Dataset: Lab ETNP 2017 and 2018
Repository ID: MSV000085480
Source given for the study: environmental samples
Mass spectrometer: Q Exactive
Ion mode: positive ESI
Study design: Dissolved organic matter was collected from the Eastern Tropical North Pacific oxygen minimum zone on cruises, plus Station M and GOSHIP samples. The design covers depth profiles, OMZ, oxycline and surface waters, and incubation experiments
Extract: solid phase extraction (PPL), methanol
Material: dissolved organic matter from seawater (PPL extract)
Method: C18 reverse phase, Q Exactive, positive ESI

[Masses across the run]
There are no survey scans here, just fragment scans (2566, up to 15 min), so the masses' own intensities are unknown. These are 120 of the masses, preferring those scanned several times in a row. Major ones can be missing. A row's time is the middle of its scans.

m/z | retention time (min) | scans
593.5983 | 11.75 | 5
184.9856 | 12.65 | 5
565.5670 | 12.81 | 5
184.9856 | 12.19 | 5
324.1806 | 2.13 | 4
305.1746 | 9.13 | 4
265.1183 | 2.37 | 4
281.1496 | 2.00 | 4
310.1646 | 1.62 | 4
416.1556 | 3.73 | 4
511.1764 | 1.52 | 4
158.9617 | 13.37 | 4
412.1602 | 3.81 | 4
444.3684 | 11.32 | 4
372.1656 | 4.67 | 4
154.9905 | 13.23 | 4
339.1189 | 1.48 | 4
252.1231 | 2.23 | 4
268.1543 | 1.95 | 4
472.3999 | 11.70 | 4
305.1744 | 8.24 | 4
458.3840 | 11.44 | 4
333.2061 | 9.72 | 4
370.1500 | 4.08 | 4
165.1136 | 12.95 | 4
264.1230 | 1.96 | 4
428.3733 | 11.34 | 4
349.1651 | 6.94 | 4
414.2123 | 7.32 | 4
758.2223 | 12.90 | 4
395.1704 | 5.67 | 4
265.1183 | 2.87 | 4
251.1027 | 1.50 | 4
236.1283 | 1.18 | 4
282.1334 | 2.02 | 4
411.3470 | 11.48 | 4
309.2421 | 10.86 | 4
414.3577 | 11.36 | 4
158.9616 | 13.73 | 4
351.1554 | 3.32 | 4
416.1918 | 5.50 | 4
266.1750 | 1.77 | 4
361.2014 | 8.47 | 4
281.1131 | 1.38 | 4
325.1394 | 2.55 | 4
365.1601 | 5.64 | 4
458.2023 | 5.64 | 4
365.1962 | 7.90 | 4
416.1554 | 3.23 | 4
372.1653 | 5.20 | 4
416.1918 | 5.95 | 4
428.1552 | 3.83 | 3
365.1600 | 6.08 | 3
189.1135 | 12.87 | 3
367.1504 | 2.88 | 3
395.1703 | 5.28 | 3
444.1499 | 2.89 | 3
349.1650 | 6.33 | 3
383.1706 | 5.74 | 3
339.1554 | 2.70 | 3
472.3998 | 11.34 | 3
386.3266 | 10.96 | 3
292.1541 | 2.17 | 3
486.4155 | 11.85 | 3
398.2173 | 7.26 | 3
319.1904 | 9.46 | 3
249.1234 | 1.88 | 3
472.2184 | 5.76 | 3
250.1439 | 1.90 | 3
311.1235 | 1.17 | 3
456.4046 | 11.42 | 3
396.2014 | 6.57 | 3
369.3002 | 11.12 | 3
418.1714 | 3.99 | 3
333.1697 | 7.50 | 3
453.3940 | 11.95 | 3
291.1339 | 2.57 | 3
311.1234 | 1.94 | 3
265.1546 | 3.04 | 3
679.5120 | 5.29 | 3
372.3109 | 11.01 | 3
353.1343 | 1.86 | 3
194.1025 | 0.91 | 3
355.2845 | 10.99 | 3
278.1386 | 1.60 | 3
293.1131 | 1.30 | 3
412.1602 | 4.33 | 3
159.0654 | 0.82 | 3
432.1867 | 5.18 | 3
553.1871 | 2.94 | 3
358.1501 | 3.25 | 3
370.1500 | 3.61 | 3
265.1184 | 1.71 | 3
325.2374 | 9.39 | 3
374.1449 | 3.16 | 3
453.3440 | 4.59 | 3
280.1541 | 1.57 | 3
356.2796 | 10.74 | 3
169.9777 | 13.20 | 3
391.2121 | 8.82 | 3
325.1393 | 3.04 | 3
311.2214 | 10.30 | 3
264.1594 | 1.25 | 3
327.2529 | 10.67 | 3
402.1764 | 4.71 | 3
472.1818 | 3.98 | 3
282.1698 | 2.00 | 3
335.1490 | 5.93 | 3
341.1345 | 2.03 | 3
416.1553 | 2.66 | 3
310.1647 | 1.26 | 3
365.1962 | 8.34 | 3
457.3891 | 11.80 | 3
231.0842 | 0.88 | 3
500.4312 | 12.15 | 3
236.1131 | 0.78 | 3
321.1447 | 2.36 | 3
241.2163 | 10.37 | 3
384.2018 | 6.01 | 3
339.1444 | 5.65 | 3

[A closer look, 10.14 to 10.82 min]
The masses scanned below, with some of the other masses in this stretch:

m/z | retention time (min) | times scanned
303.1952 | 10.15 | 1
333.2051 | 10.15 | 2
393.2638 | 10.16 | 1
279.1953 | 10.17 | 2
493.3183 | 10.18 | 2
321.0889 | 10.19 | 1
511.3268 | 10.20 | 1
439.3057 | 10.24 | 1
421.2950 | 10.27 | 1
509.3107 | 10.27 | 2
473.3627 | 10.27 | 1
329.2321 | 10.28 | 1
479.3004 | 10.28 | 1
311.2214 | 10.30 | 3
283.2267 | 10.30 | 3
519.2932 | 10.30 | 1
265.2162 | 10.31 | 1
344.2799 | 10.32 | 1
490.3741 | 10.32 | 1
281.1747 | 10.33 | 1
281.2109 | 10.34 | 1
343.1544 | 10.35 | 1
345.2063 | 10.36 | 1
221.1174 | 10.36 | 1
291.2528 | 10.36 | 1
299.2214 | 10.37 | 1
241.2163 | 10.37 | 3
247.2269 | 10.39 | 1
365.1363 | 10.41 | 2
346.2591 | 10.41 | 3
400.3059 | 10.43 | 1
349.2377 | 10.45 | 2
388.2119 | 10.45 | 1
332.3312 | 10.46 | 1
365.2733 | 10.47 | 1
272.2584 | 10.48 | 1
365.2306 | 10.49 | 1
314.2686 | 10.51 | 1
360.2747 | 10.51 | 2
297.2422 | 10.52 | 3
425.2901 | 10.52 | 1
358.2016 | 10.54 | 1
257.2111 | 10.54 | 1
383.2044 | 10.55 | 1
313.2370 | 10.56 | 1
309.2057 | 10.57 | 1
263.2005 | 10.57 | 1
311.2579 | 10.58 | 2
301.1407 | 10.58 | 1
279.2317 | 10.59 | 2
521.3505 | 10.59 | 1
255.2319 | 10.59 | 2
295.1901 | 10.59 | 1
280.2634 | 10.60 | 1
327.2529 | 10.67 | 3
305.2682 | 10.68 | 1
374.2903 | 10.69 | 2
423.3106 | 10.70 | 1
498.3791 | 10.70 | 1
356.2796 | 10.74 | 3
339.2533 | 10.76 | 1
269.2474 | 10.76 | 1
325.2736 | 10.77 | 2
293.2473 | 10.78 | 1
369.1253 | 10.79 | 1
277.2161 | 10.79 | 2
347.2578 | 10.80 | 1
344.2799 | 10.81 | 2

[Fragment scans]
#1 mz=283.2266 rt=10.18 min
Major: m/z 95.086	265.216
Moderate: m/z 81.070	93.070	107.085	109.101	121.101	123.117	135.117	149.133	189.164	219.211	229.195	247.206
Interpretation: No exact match. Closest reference: FA 18:2;O ([M+H]+ 297.2424), shifted by -14.0157 (-CH2). So [M+H]+ of C17H30O3. Reads as one CH2 fewer (demethylated form or lower homolog). The formula is firmer than the structure.
Fragment ions:
81.070: C6H9+
93.070: C7H9+
95.086: C7H11+
107.085: C8H11+
109.101: C8H13+
121.101: C9H13+
123.117: C9H15+
135.117: C10H15+
149.133: C11H17+
219.211: C16H27+ (CH2O2 + H2O lost)
229.195: C17H25+ (3 H2O lost)
247.206: C17H27O+ (2 H2O lost)
265.216: C17H29O2+ (H2O lost)

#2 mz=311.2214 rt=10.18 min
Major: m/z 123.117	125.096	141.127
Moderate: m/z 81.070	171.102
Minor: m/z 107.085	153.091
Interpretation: Tentative composition C18H31O4+.
Fragment ions:
81.070: C6H9+
123.117: C9H15+
125.096: C8H13O+
141.127: C9H17O+
153.091: C9H13O2+
171.102: C9H15O3+

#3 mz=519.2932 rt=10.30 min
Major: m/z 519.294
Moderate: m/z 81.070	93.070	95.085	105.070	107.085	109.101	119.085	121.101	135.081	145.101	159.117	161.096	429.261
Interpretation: Ion C27H44NaO8+, likely [M+Na]+ of C27H44O8; structure open.
Fragment ions:
81.070: C6H9+
93.070: C7H9+
95.085: C7H11+
105.070: C8H9+
107.085: C8H11+
109.101: C8H13+
119.085: C9H11+
121.101: C9H13+
135.081: C9H11O+
159.117: C12H15+
161.096: C11H13O+
429.261: C24H38NaO5+ (C3H6O3 lost)
519.294: C27H44NaO8+ precursor

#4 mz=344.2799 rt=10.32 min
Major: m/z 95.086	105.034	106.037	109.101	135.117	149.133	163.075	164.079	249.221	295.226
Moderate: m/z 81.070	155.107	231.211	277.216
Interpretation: Ion C19H38NO4+, likely [M+NH4]+ of C19H34O4; structure open. This scan alone may not settle the call.
Fragment ions:
81.070: C6H9+
95.086: C7H11+
105.034: C7H5O+
109.101: C8H13+
135.117: C10H15+
149.133: C11H17+
155.107: C9H15O2+
163.075: C10H11O2+
231.211: C17H27+
249.221: C17H29O+
277.216: C18H29O2+
295.226: C18H31O3+

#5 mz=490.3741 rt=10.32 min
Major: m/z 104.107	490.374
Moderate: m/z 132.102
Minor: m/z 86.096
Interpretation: Likely LDGCC 16:0, CCCCCCCCCCCCCCCC(=O)OCC(O)COC(OCC[N+](C)(C)C)C(=O)[O-] or a close isomer (C26H51NO7, [M+H]+).
Fragment ions:
104.107: C5H14NO+
132.102: C6H14NO2+
490.374: C26H52NO7+ precursor

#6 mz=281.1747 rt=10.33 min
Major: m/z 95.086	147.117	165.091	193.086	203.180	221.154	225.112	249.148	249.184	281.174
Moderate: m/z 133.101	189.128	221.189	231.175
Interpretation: Ion C16H25O4+, likely [M+H]+ of C16H24O4; structure open.
Fragment ions:
95.086: C7H11+
147.117: C11H15+
165.091: C10H13O2+
189.128: C13H17O+ (C3H8O3 lost)
193.086: C11H13O3+ (C5H12O lost)
203.180: C15H23+ (CH2O4 lost)
221.154: C14H21O2+ (C2H4O2 lost)
225.112: C12H17O4+ (C4H8 lost)
249.148: C15H21O3+ (CH4O lost)
281.174: C16H25O4+ precursor

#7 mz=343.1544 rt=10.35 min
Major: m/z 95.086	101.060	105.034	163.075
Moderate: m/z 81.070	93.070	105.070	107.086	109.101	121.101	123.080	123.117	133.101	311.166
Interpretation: Tentatively Di(propylene glycol) dibenzoate, CC(COCC(C)OC(=O)c1ccccc1)OC(=O)c1ccccc1 or a related isomer (C20H22O5, [M+H]+).
Structure candidates for C20H22O5 [M+H]+, most likely first:
Di(propylene glycol) dibenzoate, CC(COCC(C)OC(=O)c1ccccc1)OC(=O)c1ccccc1 (0.34)
2-(2-benzoyloxypropoxy)propyl benzoate, CC(COC(=O)c1ccccc1)OCC(C)OC(=O)c1ccccc1 (0.16)
3-(3-benzoyloxypropoxy)propyl benzoate, O=C(OCCCOCCCOC(=O)c1ccccc1)c1ccccc1 (0.12)
none of these (0.38)
Fragment ions:
81.070: C6H9+
93.070: C7H9+
95.086: C7H11+
101.060: C5H9O2+
105.034: C7H5O+
105.070: C8H9+
107.086: C8H11+
109.101: C8H13+
121.101: C9H13+
123.080: C8H11O+
123.117: C9H15+
163.075: C10H11O2+

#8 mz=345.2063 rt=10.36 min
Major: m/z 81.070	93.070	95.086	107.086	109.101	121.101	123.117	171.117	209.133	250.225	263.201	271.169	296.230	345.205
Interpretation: Tentative composition C21H29O4+.
Fragment ions:
81.070: C6H9+
93.070: C7H9+
95.086: C7H11+
107.086: C8H11+
109.101: C8H13+
121.101: C9H13+
123.117: C9H15+
171.117: C13H15+
209.133: C16H17+
263.201: C17H27O2+ (C4H2O2 lost)
271.169: C18H23O2+ (C3H6O2 lost)
345.205: C21H29O4+ precursor

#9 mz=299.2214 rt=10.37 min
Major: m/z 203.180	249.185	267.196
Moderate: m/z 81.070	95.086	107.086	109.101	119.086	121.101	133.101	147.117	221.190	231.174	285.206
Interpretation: A weak lead: FA 16:2;O2 methyl ester, C17H30O4, [M+H]+.
Fragment ions:
81.070: C6H9+
95.086: C7H11+
107.086: C8H11+
109.101: C8H13+
119.086: C9H11+
121.101: C9H13+
147.117: C11H15+
203.180: C15H23+
221.190: C15H25O+ (C2H6O3 lost)
231.174: C16H23O+
249.185: C16H25O2+
267.196: C16H27O3+ (CH4O lost)
285.206: C16H29O4+ (CH2 lost)

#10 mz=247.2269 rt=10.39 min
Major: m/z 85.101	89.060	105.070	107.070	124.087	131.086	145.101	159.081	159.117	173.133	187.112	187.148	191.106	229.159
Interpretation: Tentatively 2-(2-decoxyethoxy)ethanol, CCCCCCCCCCOCCOCCO or a related isomer (C14H30O3, [M+H]+).

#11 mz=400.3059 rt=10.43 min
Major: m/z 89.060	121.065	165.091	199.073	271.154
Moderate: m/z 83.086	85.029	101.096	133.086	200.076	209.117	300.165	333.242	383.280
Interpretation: Tentatively Triton X-45(n=4), CC(C)(C)CC(C)(C)c1ccc(OCCOCCOCCOCCO)cc1 or a related isomer (C22H38O5, [M+NH4]+).
Structure candidates for C22H38O5 [M+NH4]+, most likely first:
Triton X-45(n=4), CC(C)(C)CC(C)(C)c1ccc(OCCOCCOCCOCCO)cc1 (0.35)
none of these (0.65)
Fragment ions:
83.086: C6H11+
85.029: C4H5O2+
101.096: C6H13O+
121.065: C8H9O+
165.091: C10H13O2+
209.117: C12H17O3+
271.154: C14H23O5+
333.242: C21H33O3+
383.280: C22H39O5+ (NH3 lost)

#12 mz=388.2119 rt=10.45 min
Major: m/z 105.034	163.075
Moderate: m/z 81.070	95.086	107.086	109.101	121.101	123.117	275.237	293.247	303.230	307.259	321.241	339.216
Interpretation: Tentative composition C22H30NO5+.
Fragment ions:
81.070: C6H9+
95.086: C7H11+
105.034: C7H5O+
107.086: C8H11+
109.101: C8H13+
121.101: C9H13+
123.117: C9H15+
163.075: C10H11O2+

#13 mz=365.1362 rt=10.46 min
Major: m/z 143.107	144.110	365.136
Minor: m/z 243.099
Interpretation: Appears at about the same time as scan 7, and the two masses fit one molecule, C20H22O5, as [M+H]+ there and [M+Na]+ here. The ion is then C20H22NaO5+.
Fragment ions:
143.107: C8H15O2+
243.099: C13H16NaO3+
365.136: C20H22NaO5+ precursor

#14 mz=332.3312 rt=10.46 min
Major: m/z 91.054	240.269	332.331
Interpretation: [M]+ of C23H42N: Benzyl-dimethyl-tetradecylammonium, CCCCCCCCCCCCCC[N+](C)(C)Cc1ccccc1, or an isomer much like it. Class: Benzene and substituted derivatives.
Fragment ions:
91.054: C7H7+
240.269: C16H34N+ (C7H8 lost)
332.331: C23H42N+ precursor

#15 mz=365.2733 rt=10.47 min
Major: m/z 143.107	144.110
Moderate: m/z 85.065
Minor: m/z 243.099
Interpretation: Small ions: 143.107 C8H15O2+, 85.065 C5H9O+.

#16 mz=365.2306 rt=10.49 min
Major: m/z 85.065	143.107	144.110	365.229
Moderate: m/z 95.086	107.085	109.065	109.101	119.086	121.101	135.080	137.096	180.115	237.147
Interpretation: Small ions: 143.107 C8H15O2+, 137.096 C9H13O+, 135.080 C9H11O+, 121.101 C9H13+, 119.086 C9H11+, 109.101 C8H13+, 109.065 C7H9O+, 107.085 C8H11+, 95.086 C7H11+, 85.065 C5H9O+.

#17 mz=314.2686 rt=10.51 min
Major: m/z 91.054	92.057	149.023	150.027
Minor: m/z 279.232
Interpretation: Composition C18H36NO3+; not identified further. This scan alone may not settle the call.

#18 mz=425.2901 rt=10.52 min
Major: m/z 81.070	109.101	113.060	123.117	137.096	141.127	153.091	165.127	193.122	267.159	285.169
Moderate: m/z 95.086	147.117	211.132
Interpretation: Ion C24H41O6+, likely [M+H]+ of C24H40O6; structure open.
Fragment ions:
81.070: C6H9+
95.086: C7H11+
109.101: C8H13+
113.060: C6H9O2+
123.117: C9H15+
137.096: C9H13O+
141.127: C9H17O+
147.117: C11H15+
153.091: C9H13O2+
165.127: C11H17O+
193.122: C12H17O2+
267.159: C15H23O4+
285.169: C15H25O5+

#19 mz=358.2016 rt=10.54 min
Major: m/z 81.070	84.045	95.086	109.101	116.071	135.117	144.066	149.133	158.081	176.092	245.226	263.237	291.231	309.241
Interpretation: Tentative composition C21H28NO4+. This scan alone may not settle the call.
Fragment ions:
81.070: C6H9+
95.086: C7H11+
109.101: C8H13+
135.117: C10H15+
149.133: C11H17+
158.081: C7H12NO3+
176.092: C7H14NO4+

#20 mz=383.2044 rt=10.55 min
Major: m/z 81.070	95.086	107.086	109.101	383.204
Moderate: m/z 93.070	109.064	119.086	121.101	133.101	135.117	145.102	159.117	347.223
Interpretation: Ion C18H32NaO7+, likely [M+Na]+ of C18H32O7; structure open. This ion alone may not settle the call.
Fragment ions:
81.070: C6H9+
93.070: C7H9+
95.086: C7H11+
107.086: C8H11+
109.064: C7H9O+
109.101: C8H13+
119.086: C9H11+
121.101: C9H13+
135.117: C10H15+
159.117: C12H15+
383.204: C18H32NaO7+ precursor

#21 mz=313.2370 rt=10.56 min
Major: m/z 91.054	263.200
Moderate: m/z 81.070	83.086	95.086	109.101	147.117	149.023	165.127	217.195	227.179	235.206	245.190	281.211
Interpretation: A weak lead: FA 17:2;O2 methyl ester, C18H32O4, [M+H]+.
Fragment ions:
81.070: C6H9+
83.086: C6H11+
91.054: C7H7+
95.086: C7H11+
109.101: C8H13+
147.117: C11H15+
165.127: C11H17O+
217.195: C16H25+
227.179: C17H23+
235.206: C16H27O+ (C2H6O3 lost)
245.190: C17H25O+
263.200: C17H27O2+
281.211: C17H29O3+ (CH4O lost)

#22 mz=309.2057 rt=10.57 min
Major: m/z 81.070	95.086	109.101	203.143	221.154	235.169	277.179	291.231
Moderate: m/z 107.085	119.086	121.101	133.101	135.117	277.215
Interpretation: Tentative composition C18H29O4+.
Fragment ions:
81.070: C6H9+
95.086: C7H11+
107.085: C8H11+
109.101: C8H13+
119.086: C9H11+
121.101: C9H13+
135.117: C10H15+
203.143: C14H19O+
221.154: C14H21O2+ (C4H8O2 lost)
235.169: C15H23O2+ (C3H6O2 lost)
277.179: C17H25O3+ (CH4O lost)

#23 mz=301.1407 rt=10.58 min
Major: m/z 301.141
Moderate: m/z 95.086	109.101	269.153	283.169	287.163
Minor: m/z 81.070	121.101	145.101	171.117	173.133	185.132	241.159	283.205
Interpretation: Ion C16H22NaO4+, likely [M+Na]+ of C16H22O4; structure open.
Fragment ions:
81.070: C6H9+
95.086: C7H11+
109.101: C8H13+
121.101: C9H13+
171.117: C13H15+
173.133: C13H17+
185.132: C14H17+
301.141: C16H22NaO4+ precursor

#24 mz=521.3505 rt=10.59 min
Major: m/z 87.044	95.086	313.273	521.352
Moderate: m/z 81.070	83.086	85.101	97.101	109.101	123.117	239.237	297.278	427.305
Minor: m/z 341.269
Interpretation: Small ions: 123.117 C9H15+, 109.101 C8H13+, 97.101 C7H13+, 95.086 C7H11+, 87.044 C4H7O2+, 85.101 C6H13+, 83.086 C6H11+, 81.070 C6H9+. Candidate ion formulas, none certain: C27H53O7S+, score 0.28.

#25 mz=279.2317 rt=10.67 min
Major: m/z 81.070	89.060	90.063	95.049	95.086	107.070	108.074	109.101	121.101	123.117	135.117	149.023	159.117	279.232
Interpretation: Composition C18H31O2+; not identified further.
Fragment ions:
81.070: C6H9+
95.049: C6H7O+
95.086: C7H11+
109.101: C8H13+
121.101: C9H13+
123.117: C9H15+
135.117: C10H15+
279.232: C18H31O2+ precursor

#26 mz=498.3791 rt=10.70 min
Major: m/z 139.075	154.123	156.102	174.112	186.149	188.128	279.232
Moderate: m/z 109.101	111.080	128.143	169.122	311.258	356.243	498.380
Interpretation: Ion C28H52NO6+, likely [M+H]+ of C28H51NO6; structure open. Class: Fatty Acyls.
Fragment ions:
109.101: C8H13+
111.080: C7H11O+
128.143: C8H18N+
139.075: C8H11O2+
154.123: C9H16NO+
156.102: C8H14NO2+
169.122: C10H17O2+
174.112: C8H16NO3+
186.149: C10H20NO2+
188.128: C9H18NO3+
279.232: C18H31O2+
311.258: C19H35O3+
356.243: C19H34NO5+
498.380: C28H52NO6+ precursor

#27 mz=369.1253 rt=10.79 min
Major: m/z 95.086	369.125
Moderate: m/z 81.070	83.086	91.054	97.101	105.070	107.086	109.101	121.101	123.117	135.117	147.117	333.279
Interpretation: Ion C21H22O4P+, likely [M+H]+ of C21H21O4P; structure open. Class: Organic phosphoric acids and derivatives. This scan alone may not settle the call.
Structure candidates for C21H21O4P [M+H]+, most likely first:
Tris(4-methylphenyl) phosphate, Cc1ccc(OP(=O)(Oc2ccc(C)cc2)Oc2ccc(C)cc2)cc1 (0.16)
Tri-o-tolyl phosphate, Cc1ccccc1OP(=O)(Oc1ccccc1C)Oc1ccccc1C (0.13)
Tri-m-Tolyl Phosphate, Cc1cccc(OP(=O)(Oc2cccc(C)c2)Oc2cccc(C)c2)c1 (0.06)
none of these (0.65)
Fragment ions:
81.070: C6H9+
83.086: C6H11+
91.054: C7H7+
95.086: C7H11+
97.101: C7H13+
105.070: C8H9+
107.086: C8H11+
109.101: C8H13+
121.101: C9H13+
123.117: C9H15+
135.117: C10H15+
147.117: C11H15+
369.125: C21H22O4P+ precursor

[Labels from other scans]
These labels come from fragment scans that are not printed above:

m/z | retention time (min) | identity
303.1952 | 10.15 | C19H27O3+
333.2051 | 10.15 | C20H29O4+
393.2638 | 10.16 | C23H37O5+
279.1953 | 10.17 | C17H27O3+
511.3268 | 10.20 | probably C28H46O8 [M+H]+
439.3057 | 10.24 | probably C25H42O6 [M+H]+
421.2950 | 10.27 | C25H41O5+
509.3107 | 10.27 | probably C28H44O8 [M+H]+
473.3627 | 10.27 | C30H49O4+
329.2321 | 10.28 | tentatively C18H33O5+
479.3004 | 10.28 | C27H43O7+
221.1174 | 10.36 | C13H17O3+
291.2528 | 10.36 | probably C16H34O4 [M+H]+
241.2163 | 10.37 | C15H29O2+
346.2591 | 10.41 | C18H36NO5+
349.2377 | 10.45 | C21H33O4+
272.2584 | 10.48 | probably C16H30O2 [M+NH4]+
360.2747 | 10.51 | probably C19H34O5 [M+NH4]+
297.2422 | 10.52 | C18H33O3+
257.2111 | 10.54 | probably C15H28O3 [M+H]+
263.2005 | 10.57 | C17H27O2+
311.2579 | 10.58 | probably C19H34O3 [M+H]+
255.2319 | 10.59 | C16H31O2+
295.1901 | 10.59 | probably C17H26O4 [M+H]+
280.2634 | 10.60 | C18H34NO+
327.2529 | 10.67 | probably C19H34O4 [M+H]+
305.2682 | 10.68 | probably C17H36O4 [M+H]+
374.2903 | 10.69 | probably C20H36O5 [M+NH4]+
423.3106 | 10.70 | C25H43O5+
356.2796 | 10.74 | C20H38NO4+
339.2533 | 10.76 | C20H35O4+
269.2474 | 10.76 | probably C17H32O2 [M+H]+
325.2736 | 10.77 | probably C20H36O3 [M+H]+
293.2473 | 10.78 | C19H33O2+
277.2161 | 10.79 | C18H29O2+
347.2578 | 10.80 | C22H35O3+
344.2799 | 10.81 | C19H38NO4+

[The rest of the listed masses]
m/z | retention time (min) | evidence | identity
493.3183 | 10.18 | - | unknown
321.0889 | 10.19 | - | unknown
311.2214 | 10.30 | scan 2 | tentatively C18H31O4+
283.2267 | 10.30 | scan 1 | probably C17H30O3 [M+H]+
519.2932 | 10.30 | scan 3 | probably C27H44O8 [M+Na]+
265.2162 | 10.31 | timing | probably [M+H-H2O]+ of the molecule that gives 283.2267 (C17H30O3)
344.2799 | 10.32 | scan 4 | probably C19H34O4 [M+NH4]+
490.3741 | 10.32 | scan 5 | likely LDGCC 16:0 or an isomer, C26H51NO7 [M+H]+
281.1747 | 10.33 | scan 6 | probably C16H24O4 [M+H]+
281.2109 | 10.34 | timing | probably [M+H-H2O]+ of the molecule that gives 299.2214 (tentatively FA 16:2;O2 methyl ester)
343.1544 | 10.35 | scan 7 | tentatively Di(propylene glycol) dibenzoate or an isomer, C20H22O5 [M+H]+, usually a lab contaminant
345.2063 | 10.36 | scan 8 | tentatively C21H29O4+
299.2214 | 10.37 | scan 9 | tentatively FA 16:2;O2 methyl ester, C17H30O4 [M+H]+
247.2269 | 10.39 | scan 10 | tentatively 2-(2-decoxyethoxy)ethanol or an isomer, C14H30O3 [M+H]+, usually a lab contaminant
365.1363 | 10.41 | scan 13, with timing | probably [M+Na]+ of the molecule that gives 343.1544 (tentatively Di(propylene glycol) dibenzoate or an isomer), usually a lab contaminant
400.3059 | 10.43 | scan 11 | tentatively Triton X-45(n=4) or an isomer, C22H38O5 [M+NH4]+, usually a lab contaminant
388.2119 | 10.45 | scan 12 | tentatively C22H30NO5+
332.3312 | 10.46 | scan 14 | Benzyl-dimethyl-tetradecylammonium or an isomer, C23H42N [M]+, usually a lab contaminant
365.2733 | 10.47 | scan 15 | unknown
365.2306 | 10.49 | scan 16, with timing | probably [M+Na]+ of the molecule that gives 360.2747 (C19H34O5)
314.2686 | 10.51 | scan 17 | probably C18H36NO3+
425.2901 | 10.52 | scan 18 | probably C24H40O6 [M+H]+
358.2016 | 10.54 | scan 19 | tentatively C21H28NO4+
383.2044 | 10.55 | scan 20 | probably C18H32O7 [M+Na]+
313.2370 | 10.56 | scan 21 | tentatively FA 17:2;O2 methyl ester, C18H32O4 [M+H]+
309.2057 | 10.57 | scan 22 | tentatively C18H29O4+
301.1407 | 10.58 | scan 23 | probably C16H22O4 [M+Na]+
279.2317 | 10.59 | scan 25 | C18H31O2+
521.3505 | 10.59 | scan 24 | unknown
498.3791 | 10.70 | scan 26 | probably C28H51NO6 [M+H]+
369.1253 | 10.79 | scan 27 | probably C21H21O4P [M+H]+

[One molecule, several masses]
- At 10.30 min, 2 masses probably come from one molecule, C17H30O3: 283.2267 [M+H]+ and 265.2162 [M+H-H2O]+.
- At 10.35 min, 2 masses probably come from one molecule, tentatively Di(propylene glycol) dibenzoate or an isomer (C20H22O5), usually a lab contaminant: 343.1544 [M+H]+ and 365.1363 [M+Na]+.
- At 10.37 min, 2 masses probably come from one molecule, tentatively FA 16:2;O2 methyl ester (C17H30O4): 299.2214 [M+H]+ and 281.2109 [M+H-H2O]+.
- At 10.51 min, 2 masses probably come from one molecule, C19H34O5: 360.2747 [M+NH4]+ and 365.2306 [M+Na]+.